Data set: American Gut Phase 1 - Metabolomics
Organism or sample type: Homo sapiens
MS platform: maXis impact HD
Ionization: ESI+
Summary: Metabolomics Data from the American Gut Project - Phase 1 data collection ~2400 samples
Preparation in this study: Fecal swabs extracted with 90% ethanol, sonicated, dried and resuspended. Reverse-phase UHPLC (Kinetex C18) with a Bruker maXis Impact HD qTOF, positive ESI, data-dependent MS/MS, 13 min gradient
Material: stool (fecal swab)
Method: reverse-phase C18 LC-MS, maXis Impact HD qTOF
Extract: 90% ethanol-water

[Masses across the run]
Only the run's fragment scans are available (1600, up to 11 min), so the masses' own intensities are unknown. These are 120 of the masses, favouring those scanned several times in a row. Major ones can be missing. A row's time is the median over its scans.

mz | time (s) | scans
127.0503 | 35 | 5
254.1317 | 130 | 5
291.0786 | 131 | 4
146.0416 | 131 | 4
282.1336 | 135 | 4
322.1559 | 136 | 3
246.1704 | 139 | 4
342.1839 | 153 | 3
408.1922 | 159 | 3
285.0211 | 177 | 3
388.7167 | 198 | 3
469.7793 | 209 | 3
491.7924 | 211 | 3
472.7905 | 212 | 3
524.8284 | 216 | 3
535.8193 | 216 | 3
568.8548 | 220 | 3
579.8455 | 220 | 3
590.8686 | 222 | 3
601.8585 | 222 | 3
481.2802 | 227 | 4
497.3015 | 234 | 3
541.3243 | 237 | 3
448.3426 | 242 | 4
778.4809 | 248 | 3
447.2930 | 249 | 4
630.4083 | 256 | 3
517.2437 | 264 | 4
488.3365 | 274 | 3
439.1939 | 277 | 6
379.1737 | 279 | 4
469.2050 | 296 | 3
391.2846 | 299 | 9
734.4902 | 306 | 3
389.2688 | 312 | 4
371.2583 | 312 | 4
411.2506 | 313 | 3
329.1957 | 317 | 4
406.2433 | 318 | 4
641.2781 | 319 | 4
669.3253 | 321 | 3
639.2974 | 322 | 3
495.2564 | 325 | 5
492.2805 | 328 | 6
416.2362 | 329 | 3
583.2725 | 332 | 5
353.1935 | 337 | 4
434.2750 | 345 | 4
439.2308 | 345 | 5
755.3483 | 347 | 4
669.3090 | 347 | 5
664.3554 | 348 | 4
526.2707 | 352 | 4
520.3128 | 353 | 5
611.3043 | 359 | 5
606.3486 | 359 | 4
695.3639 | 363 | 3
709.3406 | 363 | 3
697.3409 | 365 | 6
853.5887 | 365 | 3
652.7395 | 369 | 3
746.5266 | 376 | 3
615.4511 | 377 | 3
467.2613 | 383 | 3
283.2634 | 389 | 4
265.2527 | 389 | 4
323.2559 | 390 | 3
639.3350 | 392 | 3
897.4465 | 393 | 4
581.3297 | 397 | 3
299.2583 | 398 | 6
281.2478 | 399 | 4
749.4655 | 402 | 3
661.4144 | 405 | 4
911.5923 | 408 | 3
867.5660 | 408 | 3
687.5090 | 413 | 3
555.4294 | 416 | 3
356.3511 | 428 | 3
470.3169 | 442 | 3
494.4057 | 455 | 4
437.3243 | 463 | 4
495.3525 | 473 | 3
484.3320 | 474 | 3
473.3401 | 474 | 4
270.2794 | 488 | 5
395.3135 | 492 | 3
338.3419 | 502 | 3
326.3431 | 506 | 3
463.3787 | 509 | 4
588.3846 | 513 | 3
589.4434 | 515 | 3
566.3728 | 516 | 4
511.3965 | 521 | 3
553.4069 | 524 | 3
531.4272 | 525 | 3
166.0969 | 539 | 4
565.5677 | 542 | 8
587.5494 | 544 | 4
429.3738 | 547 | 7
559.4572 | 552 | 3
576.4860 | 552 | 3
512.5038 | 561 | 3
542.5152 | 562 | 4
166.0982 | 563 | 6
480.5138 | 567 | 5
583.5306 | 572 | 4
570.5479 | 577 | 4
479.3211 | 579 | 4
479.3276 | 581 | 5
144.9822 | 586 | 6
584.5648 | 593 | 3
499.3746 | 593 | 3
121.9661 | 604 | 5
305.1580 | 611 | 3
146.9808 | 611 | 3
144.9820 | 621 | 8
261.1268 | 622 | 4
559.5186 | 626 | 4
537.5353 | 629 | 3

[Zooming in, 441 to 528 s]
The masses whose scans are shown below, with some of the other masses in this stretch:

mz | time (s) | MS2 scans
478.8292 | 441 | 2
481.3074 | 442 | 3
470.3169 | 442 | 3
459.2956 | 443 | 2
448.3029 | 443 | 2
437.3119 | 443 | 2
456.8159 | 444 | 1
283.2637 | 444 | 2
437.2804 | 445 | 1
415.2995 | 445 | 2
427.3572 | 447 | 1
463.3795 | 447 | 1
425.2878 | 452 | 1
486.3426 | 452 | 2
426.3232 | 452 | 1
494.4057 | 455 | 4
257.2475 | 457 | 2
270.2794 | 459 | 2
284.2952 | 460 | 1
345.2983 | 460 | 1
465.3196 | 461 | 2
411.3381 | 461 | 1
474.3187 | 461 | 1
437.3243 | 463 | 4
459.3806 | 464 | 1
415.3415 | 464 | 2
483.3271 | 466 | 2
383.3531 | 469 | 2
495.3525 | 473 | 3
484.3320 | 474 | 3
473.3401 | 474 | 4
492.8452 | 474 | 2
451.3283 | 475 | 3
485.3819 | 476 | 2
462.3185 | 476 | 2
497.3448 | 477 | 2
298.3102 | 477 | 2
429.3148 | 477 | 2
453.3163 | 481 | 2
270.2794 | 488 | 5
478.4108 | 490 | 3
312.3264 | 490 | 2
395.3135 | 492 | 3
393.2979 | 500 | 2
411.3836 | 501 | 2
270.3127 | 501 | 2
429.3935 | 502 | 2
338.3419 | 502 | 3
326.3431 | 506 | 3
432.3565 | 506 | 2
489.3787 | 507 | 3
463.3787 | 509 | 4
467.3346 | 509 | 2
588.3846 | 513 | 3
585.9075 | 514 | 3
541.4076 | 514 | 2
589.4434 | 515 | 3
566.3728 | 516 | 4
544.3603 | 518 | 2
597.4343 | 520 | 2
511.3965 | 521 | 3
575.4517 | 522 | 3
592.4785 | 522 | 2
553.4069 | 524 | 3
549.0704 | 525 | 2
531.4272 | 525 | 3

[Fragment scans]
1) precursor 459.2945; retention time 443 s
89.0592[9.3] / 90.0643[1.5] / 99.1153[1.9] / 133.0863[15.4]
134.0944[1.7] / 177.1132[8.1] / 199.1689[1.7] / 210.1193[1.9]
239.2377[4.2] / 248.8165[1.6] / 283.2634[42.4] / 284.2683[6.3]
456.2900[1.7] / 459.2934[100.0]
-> Ion formula probably C24H43O8+. A better scan would help confirm this.
Peak assignments: 459.2934 = precursor; 283.2634 = C18H35O2+; 239.2377 = C16H31O+; 199.1689 = C12H23O2+; 89.0592 = C4H9O2+

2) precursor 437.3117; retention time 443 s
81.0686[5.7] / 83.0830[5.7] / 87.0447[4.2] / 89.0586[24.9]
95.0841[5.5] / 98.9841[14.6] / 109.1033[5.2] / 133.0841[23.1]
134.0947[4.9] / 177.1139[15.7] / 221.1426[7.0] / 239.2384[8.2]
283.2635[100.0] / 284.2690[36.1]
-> Ion formula probably C22H45O8+. A better scan would help confirm this.
Peak assignments: 283.2635 = C18H35O2+; 89.0586 = C4H9O2+; 87.0447 = C4H7O2+

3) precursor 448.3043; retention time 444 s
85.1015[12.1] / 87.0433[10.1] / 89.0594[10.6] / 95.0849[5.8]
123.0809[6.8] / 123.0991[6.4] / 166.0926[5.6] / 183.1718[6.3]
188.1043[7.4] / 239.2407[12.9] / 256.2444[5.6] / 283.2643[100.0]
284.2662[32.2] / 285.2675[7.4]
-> The ion is C26H42NO5+. A better scan would help confirm this.
Peak assignments: 283.2643 = C18H35O2+; 123.0809 = C8H11O+; 95.0849 = C7H11+; 87.0433 = C4H7O2+; 85.1015 = C6H13+

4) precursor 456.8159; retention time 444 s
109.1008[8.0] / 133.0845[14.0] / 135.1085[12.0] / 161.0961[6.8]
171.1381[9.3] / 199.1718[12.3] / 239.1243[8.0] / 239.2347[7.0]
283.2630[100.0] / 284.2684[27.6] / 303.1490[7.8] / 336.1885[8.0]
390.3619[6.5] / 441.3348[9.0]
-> Fragments with one fitting formula: 171.1381 C10H19O2+, 109.1008 C8H13+.

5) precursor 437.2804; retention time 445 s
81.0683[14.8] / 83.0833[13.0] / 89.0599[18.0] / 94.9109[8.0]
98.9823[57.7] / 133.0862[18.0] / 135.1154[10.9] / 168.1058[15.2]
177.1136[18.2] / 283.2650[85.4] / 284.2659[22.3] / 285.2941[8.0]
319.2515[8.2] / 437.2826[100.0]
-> Fragments with one fitting formula: 89.0599 C4H9O2+.

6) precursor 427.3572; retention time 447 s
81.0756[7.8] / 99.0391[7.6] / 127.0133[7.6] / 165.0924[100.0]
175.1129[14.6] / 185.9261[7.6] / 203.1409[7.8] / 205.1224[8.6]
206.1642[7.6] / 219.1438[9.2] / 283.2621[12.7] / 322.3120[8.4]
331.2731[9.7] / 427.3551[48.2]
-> Ion formula probably C29H47O2+.

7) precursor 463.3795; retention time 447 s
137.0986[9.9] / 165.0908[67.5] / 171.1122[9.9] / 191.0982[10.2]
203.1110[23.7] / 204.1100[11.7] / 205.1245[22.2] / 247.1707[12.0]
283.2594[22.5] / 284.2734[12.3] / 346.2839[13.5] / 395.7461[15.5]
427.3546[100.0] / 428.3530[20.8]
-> Ion formula probably C29H51O4+.
Peak assignments: 427.3546 = C29H47O2+ loss of 2 H2O; 346.2839 = C23H38O2+•; 165.0908 = C10H13O2+

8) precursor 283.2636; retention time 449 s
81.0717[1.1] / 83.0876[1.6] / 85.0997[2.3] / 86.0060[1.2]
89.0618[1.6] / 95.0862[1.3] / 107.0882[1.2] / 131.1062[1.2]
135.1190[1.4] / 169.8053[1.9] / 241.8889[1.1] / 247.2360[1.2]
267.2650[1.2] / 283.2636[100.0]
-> Ion formula probably C18H35O2+.

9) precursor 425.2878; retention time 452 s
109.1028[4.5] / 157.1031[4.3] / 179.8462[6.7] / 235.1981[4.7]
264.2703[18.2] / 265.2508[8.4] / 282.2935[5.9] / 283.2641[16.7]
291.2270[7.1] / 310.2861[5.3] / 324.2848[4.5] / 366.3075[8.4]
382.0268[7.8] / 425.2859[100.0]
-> Ion formula probably C22H42NaO6+. A better scan would help confirm this.

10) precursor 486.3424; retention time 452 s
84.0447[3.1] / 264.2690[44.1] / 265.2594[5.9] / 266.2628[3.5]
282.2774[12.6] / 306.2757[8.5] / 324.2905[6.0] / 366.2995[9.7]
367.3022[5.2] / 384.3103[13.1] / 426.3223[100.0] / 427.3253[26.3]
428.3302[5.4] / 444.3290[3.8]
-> Tentatively [(2S,3S,4R)-2-acetamido-3,4-diacetyloxyoctadecyl] acetate, CCCCCCCCCCCCCCC(OC(C)=O)C(OC(C)=O)C(COC(C)=O)NC(C)=O or a related isomer (C26H47NO7, [M+H]+).
Peak assignments: 426.3223 = C24H44NO5+ loss of C2H4O2; 384.3103 = C22H42NO4+; 366.2995 = C22H40NO3+; 324.2905 = C20H38NO2+; 282.2774 = C18H36NO+; 264.2690 = C18H34N+

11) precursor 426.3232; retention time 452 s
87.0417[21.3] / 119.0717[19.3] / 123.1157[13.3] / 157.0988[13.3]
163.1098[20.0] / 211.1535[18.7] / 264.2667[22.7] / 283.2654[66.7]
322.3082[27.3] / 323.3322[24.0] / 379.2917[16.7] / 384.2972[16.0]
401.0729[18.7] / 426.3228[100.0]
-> Ion formula probably C24H44NO5+. A better scan would help confirm this.

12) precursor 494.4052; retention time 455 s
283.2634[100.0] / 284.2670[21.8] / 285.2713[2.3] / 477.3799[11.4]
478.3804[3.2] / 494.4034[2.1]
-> The ion is C26H56NO7+. Much of the strong signal is not assigned to this ion.

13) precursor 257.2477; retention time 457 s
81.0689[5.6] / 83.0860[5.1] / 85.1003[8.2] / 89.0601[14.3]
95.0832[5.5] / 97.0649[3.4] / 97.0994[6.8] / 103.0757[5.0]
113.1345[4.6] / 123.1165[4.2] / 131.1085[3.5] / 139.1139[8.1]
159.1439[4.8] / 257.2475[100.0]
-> The ion is C16H33O2+.

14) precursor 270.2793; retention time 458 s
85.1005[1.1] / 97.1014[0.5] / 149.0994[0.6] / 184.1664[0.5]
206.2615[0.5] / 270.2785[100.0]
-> The ion is C17H36NO+.

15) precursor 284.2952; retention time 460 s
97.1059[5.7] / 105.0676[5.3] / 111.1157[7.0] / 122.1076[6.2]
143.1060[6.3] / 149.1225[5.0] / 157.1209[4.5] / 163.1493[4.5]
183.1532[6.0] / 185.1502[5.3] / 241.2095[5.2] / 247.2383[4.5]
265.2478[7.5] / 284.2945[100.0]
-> Ion formula probably C18H38NO+.

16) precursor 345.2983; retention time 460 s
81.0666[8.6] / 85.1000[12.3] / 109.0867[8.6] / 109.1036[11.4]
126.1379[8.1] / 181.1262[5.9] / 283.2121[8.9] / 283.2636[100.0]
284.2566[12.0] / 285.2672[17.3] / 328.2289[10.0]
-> Ion formula probably C20H41O4+.
Structure candidates for C20H40O4 [M+H]+, most likely first: 2-(2-hydroxyethoxy)ethyl hexadecanoate, CCCCCCCCCCCCCCCC(=O)OCCOCCO: 46%; other: 54%
Peak assignments: 283.2636 = C18H35O2+ loss of C2H6O2; 85.1000 = C6H13+

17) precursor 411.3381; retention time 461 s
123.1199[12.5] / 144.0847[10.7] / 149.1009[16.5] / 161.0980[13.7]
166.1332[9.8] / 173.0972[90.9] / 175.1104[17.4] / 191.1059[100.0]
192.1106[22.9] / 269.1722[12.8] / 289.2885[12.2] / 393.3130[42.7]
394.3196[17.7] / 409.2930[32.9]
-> Fragments with one fitting formula: 166.1332 C9H16N3+.

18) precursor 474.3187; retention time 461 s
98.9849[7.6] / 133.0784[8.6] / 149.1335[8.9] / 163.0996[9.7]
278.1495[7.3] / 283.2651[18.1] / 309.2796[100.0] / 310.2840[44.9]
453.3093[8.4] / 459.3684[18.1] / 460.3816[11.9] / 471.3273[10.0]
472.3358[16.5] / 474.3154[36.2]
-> Ion formula probably C26H45NNaO5+. This ion alone may not settle the call.

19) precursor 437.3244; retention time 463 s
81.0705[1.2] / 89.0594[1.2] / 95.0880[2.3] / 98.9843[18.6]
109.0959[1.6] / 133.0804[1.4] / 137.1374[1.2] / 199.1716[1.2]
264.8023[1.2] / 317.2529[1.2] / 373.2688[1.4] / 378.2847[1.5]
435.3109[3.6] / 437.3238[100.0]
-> Ion formula probably C24H46NaO5+. This ion alone may not settle the call.
Peak assignments: 437.3238 = precursor; 81.0705 = C6H9+

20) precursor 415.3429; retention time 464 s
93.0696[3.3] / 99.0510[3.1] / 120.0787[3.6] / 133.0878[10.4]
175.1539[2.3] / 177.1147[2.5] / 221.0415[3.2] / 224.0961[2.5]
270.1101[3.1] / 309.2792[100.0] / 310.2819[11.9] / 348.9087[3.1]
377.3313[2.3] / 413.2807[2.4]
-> Tentatively 2-[2-(2-hydroxyethoxy)ethoxy]ethyl (Z)-octadec-9-enoate, CCCCCCCCC=CCCCCCCCC(=O)OCCOCCOCCO or a related isomer (C24H46O5, [M+H]+). A better scan would help confirm this.
Peak assignments: 309.2792 = C20H37O2+

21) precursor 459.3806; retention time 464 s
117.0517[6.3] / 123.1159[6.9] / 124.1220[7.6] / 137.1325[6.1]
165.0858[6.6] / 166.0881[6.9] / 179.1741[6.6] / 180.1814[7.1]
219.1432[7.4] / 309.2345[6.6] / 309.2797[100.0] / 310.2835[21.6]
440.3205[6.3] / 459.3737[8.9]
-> Ion formula probably C30H51O3+. A better scan would help confirm this.
Structure candidates for C30H50O3 [M+H]+, most likely first: Dihydroniloticin, CC(CC(O)C1OC1(C)C)C1CCC2(C)C3=CCC4C(C)(C)C(O)CCC4(C)C3CCC12C: 25%; Lucidumol B, CC(CCC(O)C(C)(C)O)C1CCC2(C)C3=CCC4C(C)(CCC(O)C4(C)C)C3=CCC12C: 6%; CC1C(=O)CCC2C1(C)CCC1C2(C)CC(O)C2(C)C3CC(C)(C)CCC3(C)C(O)CC12C: 3%; other: 66%
Peak assignments: 309.2797 = C20H37O2+; 137.1325 = C10H17+; 123.1159 = C9H15+

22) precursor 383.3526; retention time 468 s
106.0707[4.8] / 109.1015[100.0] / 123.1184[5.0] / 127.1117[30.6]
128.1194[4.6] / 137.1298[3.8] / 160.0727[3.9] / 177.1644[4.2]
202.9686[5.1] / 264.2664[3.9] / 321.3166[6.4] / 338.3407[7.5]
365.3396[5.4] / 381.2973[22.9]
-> Likely formula C24H46O3 ([M+H]+, ion C24H47O3+).
Peak assignments: 365.3396 = C24H45O2+ loss of H2O; 177.1644 = C13H21+; 127.1117 = C8H15O+; 109.1015 = C8H13+

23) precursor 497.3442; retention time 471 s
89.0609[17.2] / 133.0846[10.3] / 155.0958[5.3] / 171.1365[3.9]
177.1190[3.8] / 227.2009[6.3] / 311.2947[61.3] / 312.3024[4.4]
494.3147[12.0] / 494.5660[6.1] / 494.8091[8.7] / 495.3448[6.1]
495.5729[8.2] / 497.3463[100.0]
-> Ion formula probably C28H49O7+. A better scan would help confirm this.
Peak assignments: 497.3463 = precursor; 311.2947 = C20H39O2+; 227.2009 = C14H27O2+

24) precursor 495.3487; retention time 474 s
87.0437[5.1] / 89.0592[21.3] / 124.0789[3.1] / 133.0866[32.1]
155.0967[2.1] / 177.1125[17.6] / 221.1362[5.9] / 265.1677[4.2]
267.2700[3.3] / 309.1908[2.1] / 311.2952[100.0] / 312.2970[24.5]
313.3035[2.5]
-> Ion formula probably C32H47O4+. A better scan would help confirm this.
Peak assignments: 311.2952 = C20H39O2+; 87.0437 = C4H7O2+

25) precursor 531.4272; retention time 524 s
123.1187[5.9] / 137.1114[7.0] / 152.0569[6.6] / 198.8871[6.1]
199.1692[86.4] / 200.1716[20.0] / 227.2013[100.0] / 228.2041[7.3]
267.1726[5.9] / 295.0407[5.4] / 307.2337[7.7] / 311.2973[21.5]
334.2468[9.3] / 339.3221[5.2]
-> Ion formula probably C30H59O7+. A better scan would help confirm this.
Peak assignments: 267.1726 = C19H23O+; 227.2013 = C14H27O2+; 199.1692 = C12H23O2+

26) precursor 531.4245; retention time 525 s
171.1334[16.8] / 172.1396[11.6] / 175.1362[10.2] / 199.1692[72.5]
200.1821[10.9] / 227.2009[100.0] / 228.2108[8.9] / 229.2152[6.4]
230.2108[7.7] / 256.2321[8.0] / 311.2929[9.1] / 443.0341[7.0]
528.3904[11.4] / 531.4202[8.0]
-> Ion formula probably C30H59O7+.
Structure candidates for C30H58O7 [M+H]+, most likely first: CCCCCCCCC(=O)OCC(C)OCC(C)OCC(C)OCC(C)OC(=O)CCCCCCCC: 5%; CCCCCCCCCC(OC)=C(COCOCOCC(OC)=C(CCCCCCCCC)OC)OC: 3%; CC(C)CCCCCC(=O)OCC(C)OCC(C)OCC(C)OCC(C)OC(=O)CCCCCC(C)C: 3%; other: 89%
Peak assignments: 531.4202 = precursor; 311.2929 = C20H39O2+; 229.2152 = C14H29O2+; 227.2009 = C14H27O2+; 199.1692 = C12H23O2+

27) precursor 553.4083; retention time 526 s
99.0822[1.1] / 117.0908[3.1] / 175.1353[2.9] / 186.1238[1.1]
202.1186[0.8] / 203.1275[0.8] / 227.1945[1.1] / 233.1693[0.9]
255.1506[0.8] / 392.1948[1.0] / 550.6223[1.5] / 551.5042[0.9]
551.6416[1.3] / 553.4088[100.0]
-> Ion formula probably C30H58NaO7+. A better scan would help confirm this.

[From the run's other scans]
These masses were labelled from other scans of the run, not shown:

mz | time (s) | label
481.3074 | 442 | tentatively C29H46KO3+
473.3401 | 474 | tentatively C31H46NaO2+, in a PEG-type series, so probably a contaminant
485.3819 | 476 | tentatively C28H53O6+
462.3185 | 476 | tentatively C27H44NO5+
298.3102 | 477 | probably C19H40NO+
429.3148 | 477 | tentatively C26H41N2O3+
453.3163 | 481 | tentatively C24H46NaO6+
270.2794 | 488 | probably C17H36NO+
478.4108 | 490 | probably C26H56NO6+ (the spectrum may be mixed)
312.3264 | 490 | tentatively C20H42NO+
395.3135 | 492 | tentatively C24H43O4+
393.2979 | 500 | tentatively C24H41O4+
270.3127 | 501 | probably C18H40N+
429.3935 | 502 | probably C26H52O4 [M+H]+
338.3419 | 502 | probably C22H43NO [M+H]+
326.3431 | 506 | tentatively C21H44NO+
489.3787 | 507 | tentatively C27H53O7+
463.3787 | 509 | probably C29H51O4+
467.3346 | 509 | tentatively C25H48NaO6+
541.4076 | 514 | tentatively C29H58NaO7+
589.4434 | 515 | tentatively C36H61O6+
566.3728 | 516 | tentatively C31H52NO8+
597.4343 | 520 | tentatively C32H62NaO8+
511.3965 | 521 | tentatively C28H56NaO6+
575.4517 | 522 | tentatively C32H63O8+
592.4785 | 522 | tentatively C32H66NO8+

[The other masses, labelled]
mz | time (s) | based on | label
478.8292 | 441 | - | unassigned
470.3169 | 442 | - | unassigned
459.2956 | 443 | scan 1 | tentatively C24H43O8+
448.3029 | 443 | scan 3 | probably C26H42NO5+
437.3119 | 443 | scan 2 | tentatively C22H45O8+
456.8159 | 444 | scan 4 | unassigned
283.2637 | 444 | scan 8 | tentatively C18H35O2+
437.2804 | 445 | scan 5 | unassigned
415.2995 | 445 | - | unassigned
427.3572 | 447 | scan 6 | tentatively C29H47O2+
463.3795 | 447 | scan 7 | tentatively C29H51O4+
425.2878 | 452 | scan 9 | tentatively C22H42NaO6+
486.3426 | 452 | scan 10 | tentatively [(2S,3S,4R)-2-acetamido-3,4-diacetyloxyoctadecyl] acetate or an isomer, C26H47NO7 [M+H]+
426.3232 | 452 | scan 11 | tentatively C24H44NO5+
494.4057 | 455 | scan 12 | probably C26H56NO7+ (the spectrum may be mixed)
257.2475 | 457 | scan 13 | probably C16H33O2+
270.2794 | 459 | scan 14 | probably C17H36NO+
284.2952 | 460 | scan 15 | tentatively C18H38NO+
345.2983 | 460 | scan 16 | tentatively C20H41O4+
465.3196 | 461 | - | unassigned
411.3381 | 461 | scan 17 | unassigned
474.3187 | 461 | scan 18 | tentatively C26H45NNaO5+
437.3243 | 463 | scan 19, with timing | probably [M+Na]+ of the molecule that gives 415.3415 (C24H46O5), usually a lab contaminant
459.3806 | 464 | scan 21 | tentatively C30H51O3+
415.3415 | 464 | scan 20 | tentatively 2-[2-(2-hydroxyethoxy)ethoxy]ethyl (Z)-octadec-9-enoate or an isomer, C24H46O5 [M+H]+, usually a lab contaminant
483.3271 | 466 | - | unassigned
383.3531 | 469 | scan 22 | probably C24H46O3 [M+H]+
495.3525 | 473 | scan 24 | tentatively C32H47O4+, in a PEG-type series, so probably a contaminant
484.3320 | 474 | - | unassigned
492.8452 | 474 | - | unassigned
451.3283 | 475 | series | probably a PEG-type polymer or detergent, in a series 44.026 Da apart in neutral mass
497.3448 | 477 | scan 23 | tentatively C28H49O7+
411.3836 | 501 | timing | probably [M+H-H2O]+ of the molecule that gives 429.3935 (C26H52O4)
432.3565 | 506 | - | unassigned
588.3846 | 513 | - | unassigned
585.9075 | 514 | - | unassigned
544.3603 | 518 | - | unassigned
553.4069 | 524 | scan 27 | tentatively C30H58NaO7+
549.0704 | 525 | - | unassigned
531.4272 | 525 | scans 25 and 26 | tentatively C30H59O7+

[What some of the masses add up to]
- At 464 s, 2 masses probably come from one molecule, tentatively 2-[2-(2-hydroxyethoxy)ethoxy]ethyl (Z)-octadec-9-enoate or an isomer (C24H46O5), usually a lab contaminant: 415.3415 [M+H]+ and 437.3243 [M+Na]+.
- At 502 s, 2 masses probably come from one molecule, C26H52O4: 429.3935 [M+H]+ and 411.3836 [M+H-H2O]+.